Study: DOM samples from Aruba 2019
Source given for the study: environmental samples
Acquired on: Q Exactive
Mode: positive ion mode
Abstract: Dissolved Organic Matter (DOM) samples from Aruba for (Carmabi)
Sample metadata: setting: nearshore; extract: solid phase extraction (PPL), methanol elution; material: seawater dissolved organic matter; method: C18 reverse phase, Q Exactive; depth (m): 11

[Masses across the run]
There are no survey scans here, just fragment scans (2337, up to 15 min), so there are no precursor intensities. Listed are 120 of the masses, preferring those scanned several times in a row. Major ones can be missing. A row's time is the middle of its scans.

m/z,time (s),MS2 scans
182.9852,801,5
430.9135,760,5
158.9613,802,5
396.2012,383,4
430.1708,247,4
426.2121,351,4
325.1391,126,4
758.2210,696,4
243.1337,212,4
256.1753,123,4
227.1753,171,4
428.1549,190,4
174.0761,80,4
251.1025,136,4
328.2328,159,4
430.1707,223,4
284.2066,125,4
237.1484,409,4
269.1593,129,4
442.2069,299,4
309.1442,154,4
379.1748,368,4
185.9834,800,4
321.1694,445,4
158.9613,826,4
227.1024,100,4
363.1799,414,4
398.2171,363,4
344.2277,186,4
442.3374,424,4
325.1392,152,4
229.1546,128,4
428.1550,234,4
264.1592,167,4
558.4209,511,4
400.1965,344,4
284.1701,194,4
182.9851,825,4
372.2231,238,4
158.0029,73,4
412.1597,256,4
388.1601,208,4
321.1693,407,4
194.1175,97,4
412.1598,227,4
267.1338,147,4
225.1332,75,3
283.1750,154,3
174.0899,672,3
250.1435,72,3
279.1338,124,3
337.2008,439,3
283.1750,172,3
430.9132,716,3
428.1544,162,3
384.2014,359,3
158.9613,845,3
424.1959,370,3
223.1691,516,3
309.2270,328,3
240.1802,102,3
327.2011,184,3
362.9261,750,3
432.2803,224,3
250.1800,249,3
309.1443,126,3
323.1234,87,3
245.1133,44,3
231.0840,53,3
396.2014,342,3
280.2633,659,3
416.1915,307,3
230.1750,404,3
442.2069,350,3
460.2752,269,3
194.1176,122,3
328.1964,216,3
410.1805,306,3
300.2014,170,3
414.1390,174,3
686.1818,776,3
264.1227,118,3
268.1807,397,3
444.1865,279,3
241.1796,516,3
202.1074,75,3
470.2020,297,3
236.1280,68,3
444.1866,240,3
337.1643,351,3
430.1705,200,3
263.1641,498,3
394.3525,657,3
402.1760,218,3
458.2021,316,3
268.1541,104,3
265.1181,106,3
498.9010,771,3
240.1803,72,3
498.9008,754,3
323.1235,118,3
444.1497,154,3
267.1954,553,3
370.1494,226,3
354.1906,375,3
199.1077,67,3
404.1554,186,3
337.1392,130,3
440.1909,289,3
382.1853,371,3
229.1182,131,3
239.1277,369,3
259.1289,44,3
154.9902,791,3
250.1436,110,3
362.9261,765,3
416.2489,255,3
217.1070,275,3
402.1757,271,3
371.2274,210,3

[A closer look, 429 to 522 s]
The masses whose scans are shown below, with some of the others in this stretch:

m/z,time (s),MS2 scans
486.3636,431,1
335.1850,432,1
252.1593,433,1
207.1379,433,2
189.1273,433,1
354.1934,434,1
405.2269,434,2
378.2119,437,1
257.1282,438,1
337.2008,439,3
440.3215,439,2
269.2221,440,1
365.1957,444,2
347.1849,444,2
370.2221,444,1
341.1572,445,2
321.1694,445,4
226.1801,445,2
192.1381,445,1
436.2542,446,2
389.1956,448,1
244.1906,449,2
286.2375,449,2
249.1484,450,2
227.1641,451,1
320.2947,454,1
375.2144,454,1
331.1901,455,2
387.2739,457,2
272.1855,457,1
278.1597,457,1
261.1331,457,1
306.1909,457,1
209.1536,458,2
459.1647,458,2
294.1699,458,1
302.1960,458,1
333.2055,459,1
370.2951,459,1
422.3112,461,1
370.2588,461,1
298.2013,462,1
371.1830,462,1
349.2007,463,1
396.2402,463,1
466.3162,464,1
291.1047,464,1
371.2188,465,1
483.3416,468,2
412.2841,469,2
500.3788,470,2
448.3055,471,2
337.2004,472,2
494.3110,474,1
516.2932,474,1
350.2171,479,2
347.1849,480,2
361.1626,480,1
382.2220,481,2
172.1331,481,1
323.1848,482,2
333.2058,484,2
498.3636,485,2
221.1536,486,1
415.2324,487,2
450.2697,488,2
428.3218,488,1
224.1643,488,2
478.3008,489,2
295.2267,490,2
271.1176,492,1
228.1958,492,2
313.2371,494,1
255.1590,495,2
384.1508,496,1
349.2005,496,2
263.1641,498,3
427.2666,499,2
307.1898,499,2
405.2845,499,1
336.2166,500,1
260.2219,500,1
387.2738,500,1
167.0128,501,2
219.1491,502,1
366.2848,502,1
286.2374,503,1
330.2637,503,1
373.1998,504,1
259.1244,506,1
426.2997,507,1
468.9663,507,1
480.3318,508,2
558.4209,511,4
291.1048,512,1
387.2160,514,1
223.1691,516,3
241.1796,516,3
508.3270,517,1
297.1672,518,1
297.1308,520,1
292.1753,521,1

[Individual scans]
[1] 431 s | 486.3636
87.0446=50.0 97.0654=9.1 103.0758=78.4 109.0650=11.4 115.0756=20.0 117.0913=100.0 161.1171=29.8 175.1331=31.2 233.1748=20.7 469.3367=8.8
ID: C23H52NO9+; most likely C23H48O9 as [M+NH4]+. No structure assigned.
Fragment ions:
- 87.0446 = C4H7O2+
- 97.0654 = C6H9O+
- 103.0758 = C5H11O2+
- 109.0650 = C7H9O+
- 115.0756 = C6H11O2+
- 117.0913 = C6H13O2+
- 161.1171 = C8H17O3+
- 175.1331 = C9H19O3+
- 233.1748 = C12H25O4+
- 469.3367 = C23H49O9+ (loss of NH3)
Chance of each structure for C23H48O9 [M+NH4]+:
- CC(O)COC(C)COC(C)COC(C)COC(C)COC(C)COC(C)COCCO (in silico) (0.06)
- CC(CO)OCC(C)OCC(C)OCC(C)OCC(C)OCC(C)OCC(C)OCCO (in silico) (0.05)
- something else (0.89)

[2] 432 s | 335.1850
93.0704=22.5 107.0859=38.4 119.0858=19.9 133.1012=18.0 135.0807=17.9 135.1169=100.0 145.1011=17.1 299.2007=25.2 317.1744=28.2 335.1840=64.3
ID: Composition C19H27O5+; not identified further.
Fragment ions:
- 93.0704 = C7H9+
- 107.0859 = C8H11+
- 119.0858 = C9H11+
- 133.1012 = C10H13+
- 135.0807 = C9H11O+
- 135.1169 = C10H15+
- 145.1011 = C11H13+ (loss of C8H14O5)
- 317.1744 = C19H25O4+ (loss of H2O)
- 335.1840 = C19H27O5+ (precursor)

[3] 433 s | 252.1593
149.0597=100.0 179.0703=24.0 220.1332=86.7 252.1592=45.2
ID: C14H22NO3+; most likely C14H21NO3 as [M+H]+. No structure assigned. Likely class: Benzene and substituted derivatives.
Fragment ions:
- 149.0597 = C9H9O2+ (loss of C5H13NO)
- 179.0703 = C10H11O3+ (loss of C4H11N)
- 220.1332 = C13H18NO2+ (loss of CH4O)
- 252.1592 = C14H22NO3+ (precursor)
Chance of each structure for C14H21NO3 [M+H]+:
- CCN(CC)C(=O)c1cccc(C(OC)OC)c1 (in silico) (0.14)
- N,N-diethyl-4-methoxy-3-(methoxymethyl)benzamide, CCN(CC)C(=O)c1ccc(OC)c(COC)c1 (0.04)
- something else (0.82)

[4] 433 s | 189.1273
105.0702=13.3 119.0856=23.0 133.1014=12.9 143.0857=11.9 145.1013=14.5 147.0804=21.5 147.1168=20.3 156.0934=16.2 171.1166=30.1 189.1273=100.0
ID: Composition C13H17O+; not identified further.
Fragment ions:
- 105.0702 = C8H9+ (loss of C5H8O)
- 119.0856 = C9H11+ (loss of C4H6O)
- 133.1014 = C10H13+ (loss of C3H4O)
- 143.0857 = C11H11+ (loss of C2H6O)
- 145.1013 = C11H13+ (loss of C2H4O)
- 147.0804 = C10H11O+ (loss of C3H6)
- 147.1168 = C11H15+ (loss of C2H2O)
- 156.0934 = C12H12+•
- 171.1166 = C13H15+ (loss of H2O)
- 189.1273 = C13H17O+ (precursor)

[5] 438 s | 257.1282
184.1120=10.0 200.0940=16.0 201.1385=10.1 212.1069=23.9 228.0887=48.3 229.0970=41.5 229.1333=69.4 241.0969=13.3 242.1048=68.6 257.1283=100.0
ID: Composition C15H17N2O2+; not identified further.
Fragment ions:
- 184.1120 = C13H14N+ (loss of C2H3NO2)
- 200.0940 = C12H12N2O+•
- 201.1385 = C13H17N2+ (loss of C2O2)
- 212.1069 = C14H14NO+ (loss of CH3NO)
- 228.0887 = C13H12N2O2+•
- 229.0970 = C13H13N2O2+ (loss of C2H4)
- 229.1333 = C14H17N2O+ (loss of CO)
- 241.0969 = C14H13N2O2+ (loss of CH4)
- 242.1048 = C14H14N2O2+•
- 257.1283 = C15H17N2O2+ (precursor)

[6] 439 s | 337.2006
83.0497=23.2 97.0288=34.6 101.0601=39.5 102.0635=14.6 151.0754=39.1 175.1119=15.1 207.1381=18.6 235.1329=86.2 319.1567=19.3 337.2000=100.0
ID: Composition C19H29O5+; not identified further.
Fragment ions:
- 83.0497 = C5H7O+
- 97.0288 = C5H5O2+
- 101.0601 = C5H9O2+
- 151.0754 = C9H11O2+ (loss of C10H18O3)
- 175.1119 = C12H15O+ (loss of C7H14O4)
- 207.1381 = C13H19O2+ (loss of C6H10O3)
- 235.1329 = C14H19O3+ (loss of C5H10O2)
- 337.2000 = C19H29O5+ (precursor)

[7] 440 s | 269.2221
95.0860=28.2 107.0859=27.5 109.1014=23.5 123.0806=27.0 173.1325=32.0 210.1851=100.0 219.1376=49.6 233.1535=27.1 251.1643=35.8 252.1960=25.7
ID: Losses from the precursor: NH3 to 252.1960. Small ions: 123.0806 C8H11O+, 109.1014 C8H13+, 107.0859 C8H11+, 95.0860 C7H11+.

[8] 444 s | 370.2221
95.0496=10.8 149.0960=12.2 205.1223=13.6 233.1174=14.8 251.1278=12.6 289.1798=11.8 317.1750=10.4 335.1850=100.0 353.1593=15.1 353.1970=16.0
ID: C19H32NO6+; most likely C19H28O6 as [M+NH4]+. No structure assigned.
Fragment ions:
- 95.0496 = C6H7O+
- 149.0960 = C10H13O+
- 205.1223 = C13H17O2+ (loss of C6H15NO4)
- 251.1278 = C14H19O4+ (loss of C5H13NO2)
- 289.1798 = C18H25O3+
- 317.1750 = C19H25O4+ (loss of 2 H2O + NH3)
- 335.1850 = C19H27O5+ (loss of H2O + NH3)
- 353.1970 = C19H29O6+ (loss of NH3)

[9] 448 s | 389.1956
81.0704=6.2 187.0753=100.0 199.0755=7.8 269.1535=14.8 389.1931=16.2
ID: Composition C22H29O6+; not identified further.
Fragment ions:
- 81.0704 = C6H9+
- 187.0753 = C12H11O2+
- 199.0755 = C13H11O2+ (loss of C9H18O4)
- 269.1535 = C18H21O2+ (loss of C4H8O4)
- 389.1931 = C22H29O6+ (precursor)

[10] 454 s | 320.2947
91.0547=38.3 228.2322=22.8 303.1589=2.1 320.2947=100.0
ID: Composition C21H38NO+; not identified further. Likely class: Benzene and substituted derivatives.
Fragment ions:
- 91.0547 = C7H7+
- 228.2322 = C14H30NO+ (loss of C7H8)
- 320.2947 = C21H38NO+ (precursor)
Chance of each structure for C21H38NO [M]+:
- benzyl-(2-hydroxydodecyl)-dimethylazanium, CCCCCCCCCCC(O)C[N+](C)(C)Cc1ccccc1 (0.18)
- benzyl-(12-hydroxydodecyl)-dimethylazanium, C[N+](C)(CCCCCCCCCCCCO)Cc1ccccc1 (0.12)
- benzyl-(11-hydroxydodecyl)-dimethylazanium, CC(O)CCCCCCCCCC[N+](C)(C)Cc1ccccc1 (0.05)
- something else (0.65)

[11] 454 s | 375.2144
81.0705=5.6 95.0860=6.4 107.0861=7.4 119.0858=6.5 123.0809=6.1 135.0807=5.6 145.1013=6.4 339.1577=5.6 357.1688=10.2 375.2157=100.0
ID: C20H32NaO5+; most likely C20H32O5 as [M+Na]+. No structure assigned. This scan alone may not settle the call.
Fragment ions:
- 81.0705 = C6H9+
- 95.0860 = C7H11+
- 107.0861 = C8H11+
- 119.0858 = C9H11+
- 123.0809 = C8H11O+
- 135.0807 = C9H11O+
- 145.1013 = C11H13+
- 375.2157 = C20H32NaO5+ (precursor)

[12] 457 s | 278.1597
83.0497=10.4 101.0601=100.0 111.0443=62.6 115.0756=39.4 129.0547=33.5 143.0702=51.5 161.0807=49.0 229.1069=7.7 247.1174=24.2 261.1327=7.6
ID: Composition C12H24NO6+; not identified further. Likely class: Fatty Acyls.
Fragment ions:
- 83.0497 = C5H7O+ (loss of C7H17NO5)
- 101.0601 = C5H9O2+ (loss of C7H15NO4)
- 111.0443 = C6H7O2+
- 115.0756 = C6H11O2+ (loss of C6H13NO4)
- 129.0547 = C6H9O3+ (loss of C6H15NO3)
- 143.0702 = C7H11O3+ (loss of C5H13NO3)
- 161.0807 = C7H13O4+ (loss of C5H11NO2)
- 229.1069 = C11H17O5+
- 247.1174 = C11H19O6+ (loss of CH5N)
- 261.1327 = C12H21O6+ (loss of NH3)

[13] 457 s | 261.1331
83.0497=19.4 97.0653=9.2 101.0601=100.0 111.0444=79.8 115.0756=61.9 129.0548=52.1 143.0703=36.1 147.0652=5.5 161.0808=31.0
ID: C12H21O6+; most likely C12H20O6 as [M+H]+. No structure assigned.
Fragment ions:
- 83.0497 = C5H7O+ (loss of C7H14O5)
- 97.0653 = C6H9O+ (loss of C6H12O5)
- 101.0601 = C5H9O2+ (loss of C7H12O4)
- 111.0444 = C6H7O2+ (loss of C6H14O4)
- 115.0756 = C6H11O2+ (loss of C6H10O4)
- 129.0548 = C6H9O3+ (loss of C6H12O3)
- 143.0703 = C7H11O3+ (loss of C5H10O3)
- 147.0652 = C6H11O4+ (loss of C6H10O2)
- 161.0808 = C7H13O4+ (loss of C5H8O2)

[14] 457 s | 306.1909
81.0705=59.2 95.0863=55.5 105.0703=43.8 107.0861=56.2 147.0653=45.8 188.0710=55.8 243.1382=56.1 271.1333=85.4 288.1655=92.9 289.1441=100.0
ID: Tentative composition C14H28NO6+. The call may need more than this one scan.
Fragment ions:
- 81.0705 = C6H9+
- 95.0863 = C7H11+
- 105.0703 = C8H9+
- 107.0861 = C8H11+
- 147.0653 = C6H11O4+ (loss of C8H17NO2)

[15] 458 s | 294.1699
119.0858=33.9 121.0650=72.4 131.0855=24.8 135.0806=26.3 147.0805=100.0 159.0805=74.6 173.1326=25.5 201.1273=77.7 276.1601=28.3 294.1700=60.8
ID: Composition C16H24NO4+; not identified further.
Fragment ions:
- 119.0858 = C9H11+ (loss of C7H13NO4)
- 121.0650 = C8H9O+ (loss of C8H15NO3)
- 131.0855 = C10H11+ (loss of C6H13NO4)
- 135.0806 = C9H11O+ (loss of C7H13NO3)
- 147.0805 = C10H11O+ (loss of C6H13NO3)
- 159.0805 = C11H11O+ (loss of C5H13NO3)
- 173.1326 = C13H17+ (loss of C3H7NO4)
- 201.1273 = C14H17O+ (loss of C2H7NO3)
- 276.1601 = C16H22NO3+ (loss of H2O)
- 294.1700 = C16H24NO4+ (precursor)

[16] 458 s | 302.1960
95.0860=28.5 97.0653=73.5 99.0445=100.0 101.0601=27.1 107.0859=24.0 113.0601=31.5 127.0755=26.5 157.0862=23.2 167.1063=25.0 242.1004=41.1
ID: C15H28NO5+; most likely C15H24O5 as [M+NH4]+. No structure assigned.
Fragment ions:
- 95.0860 = C7H11+
- 97.0653 = C6H9O+
- 99.0445 = C5H7O2+
- 101.0601 = C5H9O2+
- 107.0859 = C8H11+ (loss of C7H17NO5)
- 113.0601 = C6H9O2+ (loss of C9H19NO3)
- 127.0755 = C7H11O2+ (loss of C8H17NO3)
- 157.0862 = C8H13O3+ (loss of C7H15NO2)
- 167.1063 = C10H15O2+ (loss of C5H13NO3)

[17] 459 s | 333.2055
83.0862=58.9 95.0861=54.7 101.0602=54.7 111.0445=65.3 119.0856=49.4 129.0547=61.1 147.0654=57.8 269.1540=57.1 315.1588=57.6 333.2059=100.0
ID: Composition C20H29O4+; not identified further.
Fragment ions:
- 83.0862 = C6H11+
- 95.0861 = C7H11+
- 101.0602 = C5H9O2+
- 111.0445 = C6H7O2+
- 119.0856 = C9H11+
- 129.0547 = C6H9O3+
- 147.0654 = C6H11O4+ (loss of C14H18)
- 269.1540 = C18H21O2+
- 333.2059 = C20H29O4+ (precursor)

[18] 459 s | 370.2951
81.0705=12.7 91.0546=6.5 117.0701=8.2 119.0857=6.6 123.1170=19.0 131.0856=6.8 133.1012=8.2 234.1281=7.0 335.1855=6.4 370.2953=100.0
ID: Tentative composition C21H40NO4+.
Fragment ions:
- 81.0705 = C6H9+
- 91.0546 = C7H7+
- 117.0701 = C9H9+
- 119.0857 = C9H11+
- 123.1170 = C9H15+
- 131.0856 = C10H11+
- 133.1012 = C10H13+
- 370.2953 = C21H40NO4+ (precursor)

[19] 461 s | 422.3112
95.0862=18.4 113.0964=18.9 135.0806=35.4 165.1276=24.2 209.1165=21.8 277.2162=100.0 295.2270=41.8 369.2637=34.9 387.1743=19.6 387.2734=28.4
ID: C21H44NO7+; most likely C21H40O7 as [M+NH4]+. No structure assigned. Likely class: Fatty Acyls.
Fragment ions:
- 95.0862 = C7H11+
- 113.0964 = C7H13O+
- 135.0806 = C9H11O+
- 165.1276 = C11H17O+
- 209.1165 = C12H17O3+
- 277.2162 = C18H29O2+
- 295.2270 = C18H31O3+
- 369.2637 = C21H37O5+ (loss of 2 H2O + NH3)
- 387.2734 = C21H39O6+ (loss of H2O + NH3)

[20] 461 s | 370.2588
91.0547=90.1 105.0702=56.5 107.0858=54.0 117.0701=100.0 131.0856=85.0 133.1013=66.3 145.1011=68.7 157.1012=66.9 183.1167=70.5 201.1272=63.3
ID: C20H36NO5+; most likely C20H32O5 as [M+NH4]+. No structure assigned.
Fragment ions:
- 91.0547 = C7H7+
- 105.0702 = C8H9+
- 107.0858 = C8H11+
- 117.0701 = C9H9+
- 131.0856 = C10H11+
- 133.1013 = C10H13+
- 145.1011 = C11H13+
- 157.1012 = C12H13+
- 183.1167 = C14H15+
- 201.1272 = C14H17O+

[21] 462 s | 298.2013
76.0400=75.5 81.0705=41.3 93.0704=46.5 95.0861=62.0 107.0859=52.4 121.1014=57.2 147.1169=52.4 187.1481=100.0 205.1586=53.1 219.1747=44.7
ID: Tentatively the lipid FA 14:2;O amide of glycine (C16H27NO4, [M+H]+).
Fragment ions:
- 76.0400 = C2H6NO2+
- 81.0705 = C6H9+
- 93.0704 = C7H9+
- 95.0861 = C7H11+
- 107.0859 = C8H11+ (loss of C8H17NO4)
- 121.1014 = C9H13+ (loss of C7H15NO4)
- 147.1169 = C11H15+ (loss of C5H13NO4)
- 187.1481 = C14H19+
- 205.1586 = C14H21O+ (loss of C2H7NO3)
- 219.1747 = C15H23O+ (loss of CH5NO3)

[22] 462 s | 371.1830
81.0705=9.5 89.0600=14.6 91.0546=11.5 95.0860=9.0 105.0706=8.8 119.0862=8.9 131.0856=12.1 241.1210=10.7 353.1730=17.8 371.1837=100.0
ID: Composition C20H28NaO5+; not identified further.
Fragment ions:
- 81.0705 = C6H9+
- 91.0546 = C7H7+
- 95.0860 = C7H11+
- 105.0706 = C8H9+
- 119.0862 = C9H11+
- 131.0856 = C10H11+
- 241.1210 = C14H18NaO2+ (loss of C6H10O3)
- 353.1730 = C20H26NaO4+ (loss of H2O)
- 371.1837 = C20H28NaO5+ (precursor)

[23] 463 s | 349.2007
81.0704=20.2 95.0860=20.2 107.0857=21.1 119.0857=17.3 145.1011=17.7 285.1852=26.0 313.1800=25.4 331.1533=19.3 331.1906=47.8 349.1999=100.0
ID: Composition C20H29O5+; not identified further.
Fragment ions:
- 81.0704 = C6H9+
- 95.0860 = C7H11+
- 107.0857 = C8H11+
- 119.0857 = C9H11+
- 145.1011 = C11H13+
- 285.1852 = C19H25O2+ (loss of CH2O2 + H2O)
- 313.1800 = C20H25O3+ (loss of 2 H2O)
- 331.1906 = C20H27O4+ (loss of H2O)
- 349.1999 = C20H29O5+ (precursor)

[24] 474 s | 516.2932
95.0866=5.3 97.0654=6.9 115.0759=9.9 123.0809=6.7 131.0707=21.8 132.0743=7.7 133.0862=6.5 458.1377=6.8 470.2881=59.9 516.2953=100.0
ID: Tentative composition C27H43NNaO7+.
Fragment ions:
- 95.0866 = C7H11+
- 97.0654 = C6H9O+
- 115.0759 = C6H11O2+
- 123.0809 = C8H11O+
- 131.0707 = C6H11O3+
- 470.2881 = C26H41NNaO5+ (loss of CH2O2)
- 516.2953 = C27H43NNaO7+ (precursor)

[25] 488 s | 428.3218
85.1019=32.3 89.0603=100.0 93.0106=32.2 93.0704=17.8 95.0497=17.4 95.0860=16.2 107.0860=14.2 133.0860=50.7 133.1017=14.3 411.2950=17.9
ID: C20H46NO8+; most likely C20H42O8 as [M+NH4]+. No structure assigned. Likely class: Organooxygen compounds. This scan alone may not settle the call.
Fragment ions:
- 85.1019 = C6H13+
- 89.0603 = C4H9O2+
- 93.0704 = C7H9+
- 95.0497 = C6H7O+
- 95.0860 = C7H11+
- 107.0860 = C8H11+
- 133.0860 = C6H13O3+
- 133.1017 = C10H13+
- 411.2950 = C20H43O8+ (loss of NH3)
Chance of each structure for C20H42O8 [M+NH4]+:
- CCCCCCOCCOCCOCCOCCOCCOCCOCCO (0.43)
- CCC(C)CCOCCOCCOCCOCCOCCOCCOCCO (0.11)
- something else (0.46)

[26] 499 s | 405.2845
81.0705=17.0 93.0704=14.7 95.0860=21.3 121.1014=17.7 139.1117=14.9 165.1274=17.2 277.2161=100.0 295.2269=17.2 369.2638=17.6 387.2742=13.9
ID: Tentatively the lipid MG 18:1;O3 (C21H40O7, [M+H]+).
Fragment ions:
- 81.0705 = C6H9+
- 93.0704 = C7H9+
- 95.0860 = C7H11+
- 121.1014 = C9H13+
- 139.1117 = C9H15O+
- 165.1274 = C11H17O+
- 277.2161 = C18H29O2+
- 295.2269 = C18H31O3+
- 369.2638 = C21H37O5+ (loss of 2 H2O)
- 387.2742 = C21H39O6+ (loss of H2O)

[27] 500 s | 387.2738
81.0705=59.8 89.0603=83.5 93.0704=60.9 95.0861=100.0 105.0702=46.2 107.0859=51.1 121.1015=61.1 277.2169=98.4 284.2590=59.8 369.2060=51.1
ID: Appears at about the same time as scan 26, and together they fit one molecule, C21H40O7, as [M+H]+ there and [M+H-H2O]+ here. The ion is then C21H39O6+.
Fragment ions:
- 81.0705 = C6H9+
- 93.0704 = C7H9+
- 95.0861 = C7H11+
- 105.0702 = C8H9+
- 107.0859 = C8H11+
- 121.1015 = C9H13+
- 277.2169 = C18H29O2+

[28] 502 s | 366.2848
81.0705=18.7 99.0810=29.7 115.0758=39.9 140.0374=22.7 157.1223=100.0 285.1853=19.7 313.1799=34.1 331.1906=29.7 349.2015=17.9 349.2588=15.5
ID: C18H40NO6+; most likely C18H36O6 as [M+NH4]+. No structure assigned.
Fragment ions:
- 81.0705 = C6H9+
- 99.0810 = C6H11O+
- 115.0758 = C6H11O2+
- 157.1223 = C9H17O2+
- 349.2588 = C18H37O6+ (loss of NH3)

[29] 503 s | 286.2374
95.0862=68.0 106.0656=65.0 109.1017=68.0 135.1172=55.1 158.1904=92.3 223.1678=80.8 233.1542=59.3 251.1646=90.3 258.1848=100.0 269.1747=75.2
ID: Tentative composition C16H32NO3+.
Fragment ions:
- 95.0862 = C7H11+ (loss of C9H21NO3)
- 106.0656 = C7H8N+
- 109.1017 = C8H13+ (loss of C8H19NO3)
- 135.1172 = C10H15+
- 158.1904 = C10H24N+ (loss of C6H8O3)

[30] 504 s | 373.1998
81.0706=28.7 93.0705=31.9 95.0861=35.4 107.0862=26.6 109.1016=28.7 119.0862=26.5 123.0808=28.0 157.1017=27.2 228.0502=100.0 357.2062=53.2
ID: Tentative composition C22H29O5+.
Fragment ions:
- 81.0706 = C6H9+
- 93.0705 = C7H9+
- 95.0861 = C7H11+
- 107.0862 = C8H11+
- 109.1016 = C8H13+
- 119.0862 = C9H11+
- 123.0808 = C8H11O+
- 157.1017 = C12H13+

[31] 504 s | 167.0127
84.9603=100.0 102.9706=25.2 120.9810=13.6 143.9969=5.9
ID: Reads as inorganic or metal-containing ion.

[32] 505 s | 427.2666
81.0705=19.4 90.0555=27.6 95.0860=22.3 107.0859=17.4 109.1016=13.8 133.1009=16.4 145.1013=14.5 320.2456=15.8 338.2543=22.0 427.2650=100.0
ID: Elutes with scan 26, and the two masses fit one molecule, C21H40O7, as [M+H]+ there and [M+Na]+ here. So this ion is probably C21H40NaO7+.
Fragment ions:
- 81.0705 = C6H9+
- 95.0860 = C7H11+
- 107.0859 = C8H11+
- 109.1016 = C8H13+
- 133.1009 = C10H13+
- 145.1013 = C11H13+
- 427.2650 = C21H40NaO7+ (precursor)

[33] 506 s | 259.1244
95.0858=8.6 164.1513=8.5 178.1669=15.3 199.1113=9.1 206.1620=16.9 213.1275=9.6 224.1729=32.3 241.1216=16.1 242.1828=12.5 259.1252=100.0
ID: Small ions: 95.0858 C7H11+.

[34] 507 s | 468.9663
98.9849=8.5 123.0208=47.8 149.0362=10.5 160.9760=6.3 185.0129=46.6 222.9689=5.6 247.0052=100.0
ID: Tentative composition C11H23Cl4O7P2+. Likely class: Organic phosphonic acids and derivatives.
Chance of each structure for C11H22Cl4O7P2 [M+H]+:
- CC(COP(=O)(OCCCl)OCCCl)P(=O)(OCCCl)OCCCl (0.14)
- O=P(CCCOP(=O)(OCCCl)OCCCl)(OCCCl)OCCCl (in silico) (0.07)
- CC(C)(OP(=O)(OCCCl)OCCCl)P(=O)(OCCCl)OCCCl (0.05)
- something else (0.74)

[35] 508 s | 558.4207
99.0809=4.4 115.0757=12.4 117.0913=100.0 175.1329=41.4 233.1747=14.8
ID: [M+NH4]+ of C27H56O10; best candidate, uncertain: PPG (9), CC(O)COC(C)COC(C)COC(C)COC(C)COC(C)COC(C)COC(C)COC(C)CO. Likely class: Organooxygen compounds.
Fragment ions:
- 99.0809 = C6H11O+
- 115.0757 = C6H11O2+
- 117.0913 = C6H13O2+
- 175.1329 = C9H19O3+
- 233.1747 = C12H25O4+
Chance of each structure for C27H56O10 [M+NH4]+:
- PPG (9), CC(O)COC(C)COC(C)COC(C)COC(C)COC(C)COC(C)COC(C)COC(C)CO (0.67)
- something else (0.33)

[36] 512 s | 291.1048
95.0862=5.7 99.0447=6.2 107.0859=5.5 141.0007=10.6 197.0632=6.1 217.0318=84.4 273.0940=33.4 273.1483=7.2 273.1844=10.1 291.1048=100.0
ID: Tentative composition C16H19O3S+.
Fragment ions:
- 95.0862 = C7H11+ (loss of C9H8O3S)
- 99.0447 = C5H7O2+ (loss of C11H12OS)
- 107.0859 = C8H11+ (loss of C8H8O3S)
- 141.0007 = C6H5O2S+ (loss of C10H14O)
- 197.0632 = C10H13O2S+ (loss of C6H6O)
- 217.0318 = C12H9O2S+ (loss of C4H10O)
- 273.0940 = C16H17O2S+ (loss of H2O)
- 291.1048 = C16H19O3S+ (precursor)

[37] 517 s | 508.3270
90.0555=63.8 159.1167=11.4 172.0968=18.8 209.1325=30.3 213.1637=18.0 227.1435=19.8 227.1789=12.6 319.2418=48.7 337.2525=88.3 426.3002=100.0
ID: C28H46NO7+; most likely C28H45NO7 as [M+H]+. No structure assigned. Likely class: Steroids and steroid derivatives.
Fragment ions:
- 90.0555 = C3H8NO2+
- 159.1167 = C12H15+
- 172.0968 = C8H14NO3+
- 209.1325 = C16H17+
- 213.1637 = C16H21+
- 227.1435 = C16H19O+
- 227.1789 = C17H23+
- 426.3002 = C27H40NO3+

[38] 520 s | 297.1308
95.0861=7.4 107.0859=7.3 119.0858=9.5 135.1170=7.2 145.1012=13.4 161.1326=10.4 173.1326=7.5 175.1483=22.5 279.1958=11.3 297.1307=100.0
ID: Composition C13H22NaO6+; not identified further. Another ion of the same compound would help confirm this.
Fragment ions:
- 95.0861 = C7H11+
- 107.0859 = C8H11+ (loss of C5H11NaO6)
- 119.0858 = C9H11+
- 135.1170 = C10H15+ (loss of C3H7NaO6)
- 145.1012 = C11H13+
- 161.1326 = C12H17+
- 297.1307 = C13H22NaO6+ (precursor)

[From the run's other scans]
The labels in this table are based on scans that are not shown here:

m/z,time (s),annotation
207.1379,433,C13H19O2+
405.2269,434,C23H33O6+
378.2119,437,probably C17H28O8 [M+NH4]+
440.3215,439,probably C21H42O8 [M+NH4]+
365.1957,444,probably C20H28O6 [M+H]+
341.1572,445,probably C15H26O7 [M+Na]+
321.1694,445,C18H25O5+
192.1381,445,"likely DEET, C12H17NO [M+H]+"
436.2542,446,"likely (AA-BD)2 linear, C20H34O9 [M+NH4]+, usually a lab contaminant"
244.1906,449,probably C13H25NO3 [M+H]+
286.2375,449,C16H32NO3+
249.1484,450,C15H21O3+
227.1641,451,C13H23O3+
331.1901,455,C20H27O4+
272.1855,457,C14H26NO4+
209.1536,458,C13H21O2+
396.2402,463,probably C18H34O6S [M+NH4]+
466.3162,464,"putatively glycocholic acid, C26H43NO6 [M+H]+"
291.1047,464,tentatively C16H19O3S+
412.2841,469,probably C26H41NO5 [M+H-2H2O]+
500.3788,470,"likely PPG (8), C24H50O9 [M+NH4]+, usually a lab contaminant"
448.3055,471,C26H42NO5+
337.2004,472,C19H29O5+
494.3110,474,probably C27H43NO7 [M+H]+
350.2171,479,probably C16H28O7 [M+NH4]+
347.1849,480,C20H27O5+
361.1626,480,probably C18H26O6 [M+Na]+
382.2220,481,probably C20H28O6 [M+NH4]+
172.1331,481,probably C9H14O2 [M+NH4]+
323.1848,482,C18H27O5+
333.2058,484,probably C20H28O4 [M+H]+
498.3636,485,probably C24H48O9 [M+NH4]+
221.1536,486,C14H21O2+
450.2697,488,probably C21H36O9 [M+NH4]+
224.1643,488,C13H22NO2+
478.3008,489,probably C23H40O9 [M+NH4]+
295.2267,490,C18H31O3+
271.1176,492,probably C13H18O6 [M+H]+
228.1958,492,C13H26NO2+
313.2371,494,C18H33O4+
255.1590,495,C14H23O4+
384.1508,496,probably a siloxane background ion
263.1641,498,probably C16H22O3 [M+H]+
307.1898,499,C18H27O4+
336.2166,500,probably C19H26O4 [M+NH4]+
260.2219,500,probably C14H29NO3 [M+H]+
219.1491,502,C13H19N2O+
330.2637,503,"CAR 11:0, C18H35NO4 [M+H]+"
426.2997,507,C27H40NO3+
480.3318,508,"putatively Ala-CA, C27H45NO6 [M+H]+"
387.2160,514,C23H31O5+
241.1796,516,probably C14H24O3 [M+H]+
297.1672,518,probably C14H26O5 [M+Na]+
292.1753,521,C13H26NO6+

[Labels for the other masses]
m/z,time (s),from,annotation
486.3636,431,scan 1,probably C23H48O9 [M+NH4]+
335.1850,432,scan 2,C19H27O5+
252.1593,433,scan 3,probably C14H21NO3 [M+H]+
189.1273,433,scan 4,C13H17O+
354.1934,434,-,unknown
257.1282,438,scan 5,C15H17N2O2+
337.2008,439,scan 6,C19H29O5+
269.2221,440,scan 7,unknown
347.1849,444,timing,probably [M+H-H2O]+ of the molecule that gives 365.1957 (C20H28O6)
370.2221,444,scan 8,probably C19H28O6 [M+NH4]+
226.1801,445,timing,probably [M+H-H2O]+ of the molecule that gives 244.1906 (C13H25NO3)
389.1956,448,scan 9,C22H29O6+
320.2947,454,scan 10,C21H38NO+
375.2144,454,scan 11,probably C20H32O5 [M+Na]+
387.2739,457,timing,probably [M+H-H2O]+ of the molecule that gives 422.3112 (C21H40O7)
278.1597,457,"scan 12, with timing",probably [M+NH4]+ of the molecule that gives 261.1331 (C12H20O6)
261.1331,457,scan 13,probably C12H20O6 [M+H]+
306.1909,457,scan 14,tentatively C14H28NO6+
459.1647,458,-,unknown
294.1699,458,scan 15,C16H24NO4+
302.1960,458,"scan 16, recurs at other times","probably C15H24O5 [M+NH4]+ (perhaps background, or a peak's tail)"
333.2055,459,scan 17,C20H29O4+
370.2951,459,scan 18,tentatively C21H40NO4+
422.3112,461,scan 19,probably C21H40O7 [M+NH4]+
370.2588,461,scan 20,probably C20H32O5 [M+NH4]+
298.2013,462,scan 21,"tentatively FA 14:2;O amide of glycine, C16H27NO4 [M+H]+"
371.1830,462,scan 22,C20H28NaO5+
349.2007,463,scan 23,C20H29O5+
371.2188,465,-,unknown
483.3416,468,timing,probably [M+NH4]+ of the molecule that gives 466.3162 (putatively glycocholic acid)
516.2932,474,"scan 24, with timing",probably [M+Na]+ of the molecule that gives 494.3110 (C27H43NO7)
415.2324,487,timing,probably [M+H-H2O]+ of the molecule that gives 450.2697 (C21H36O9)
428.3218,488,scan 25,probably C20H42O8 [M+NH4]+
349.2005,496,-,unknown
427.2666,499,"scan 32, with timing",probably [M+Na]+ of the molecule that gives 405.2845 (tentatively MG 18:1;O3)
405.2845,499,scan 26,"tentatively MG 18:1;O3, C21H40O7 [M+H]+"
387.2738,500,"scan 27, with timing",probably [M+H-H2O]+ of the molecule that gives 405.2845 (tentatively MG 18:1;O3)
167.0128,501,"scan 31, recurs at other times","probably an inorganic or metal-containing ion (perhaps background, or a peak's tail)"
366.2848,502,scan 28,probably C18H36O6 [M+NH4]+
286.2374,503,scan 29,tentatively C16H32NO3+
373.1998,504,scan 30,tentatively C22H29O5+
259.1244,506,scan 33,unknown
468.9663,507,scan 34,tentatively C11H23Cl4O7P2+
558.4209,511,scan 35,"tentatively PPG (9), C27H56O10 [M+NH4]+, usually a lab contaminant"
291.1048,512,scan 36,tentatively C16H19O3S+
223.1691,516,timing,probably [M+H-H2O]+ of the molecule that gives 241.1796 (C14H24O3)
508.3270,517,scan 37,probably C28H45NO7 [M+H]+
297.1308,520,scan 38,probably C13H22NaO6+

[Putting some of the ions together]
- At 444 s, 2 masses probably come from one molecule, C20H28O6: 365.1957 [M+H]+ and 347.1849 [M+H-H2O]+.
- At 449 s, 2 masses probably come from one molecule, C13H25NO3: 244.1906 [M+H]+ and 226.1801 [M+H-H2O]+.
- At 457 s, 2 masses probably come from one molecule, C12H20O6: 261.1331 [M+H]+ and 278.1597 [M+NH4]+.
- At 461 s, 2 masses probably come from one molecule, C21H40O7: 422.3112 [M+NH4]+ and 387.2739 [M+H-H2O]+.
- At 464 s, 2 masses probably come from one molecule, putatively glycocholic acid (C26H43NO6): 466.3162 [M+H]+ and 483.3416 [M+NH4]+.
- At 474 s, 2 masses probably come from one molecule, C27H43NO7: 494.3110 [M+H]+ and 516.2932 [M+Na]+.
- At 488 s, 2 masses probably come from one molecule, C21H36O9: 450.2697 [M+NH4]+ and 415.2324 [M+H-H2O]+.
- At 499 s, 3 masses probably come from one molecule, tentatively MG 18:1;O3 (C21H40O7): 405.2845 [M+H]+, 427.2666 [M+Na]+ and 387.2738 [M+H-H2O]+.
- At 516 s, 2 masses probably come from one molecule, C14H24O3: 241.1796 [M+H]+ and 223.1691 [M+H-H2O]+.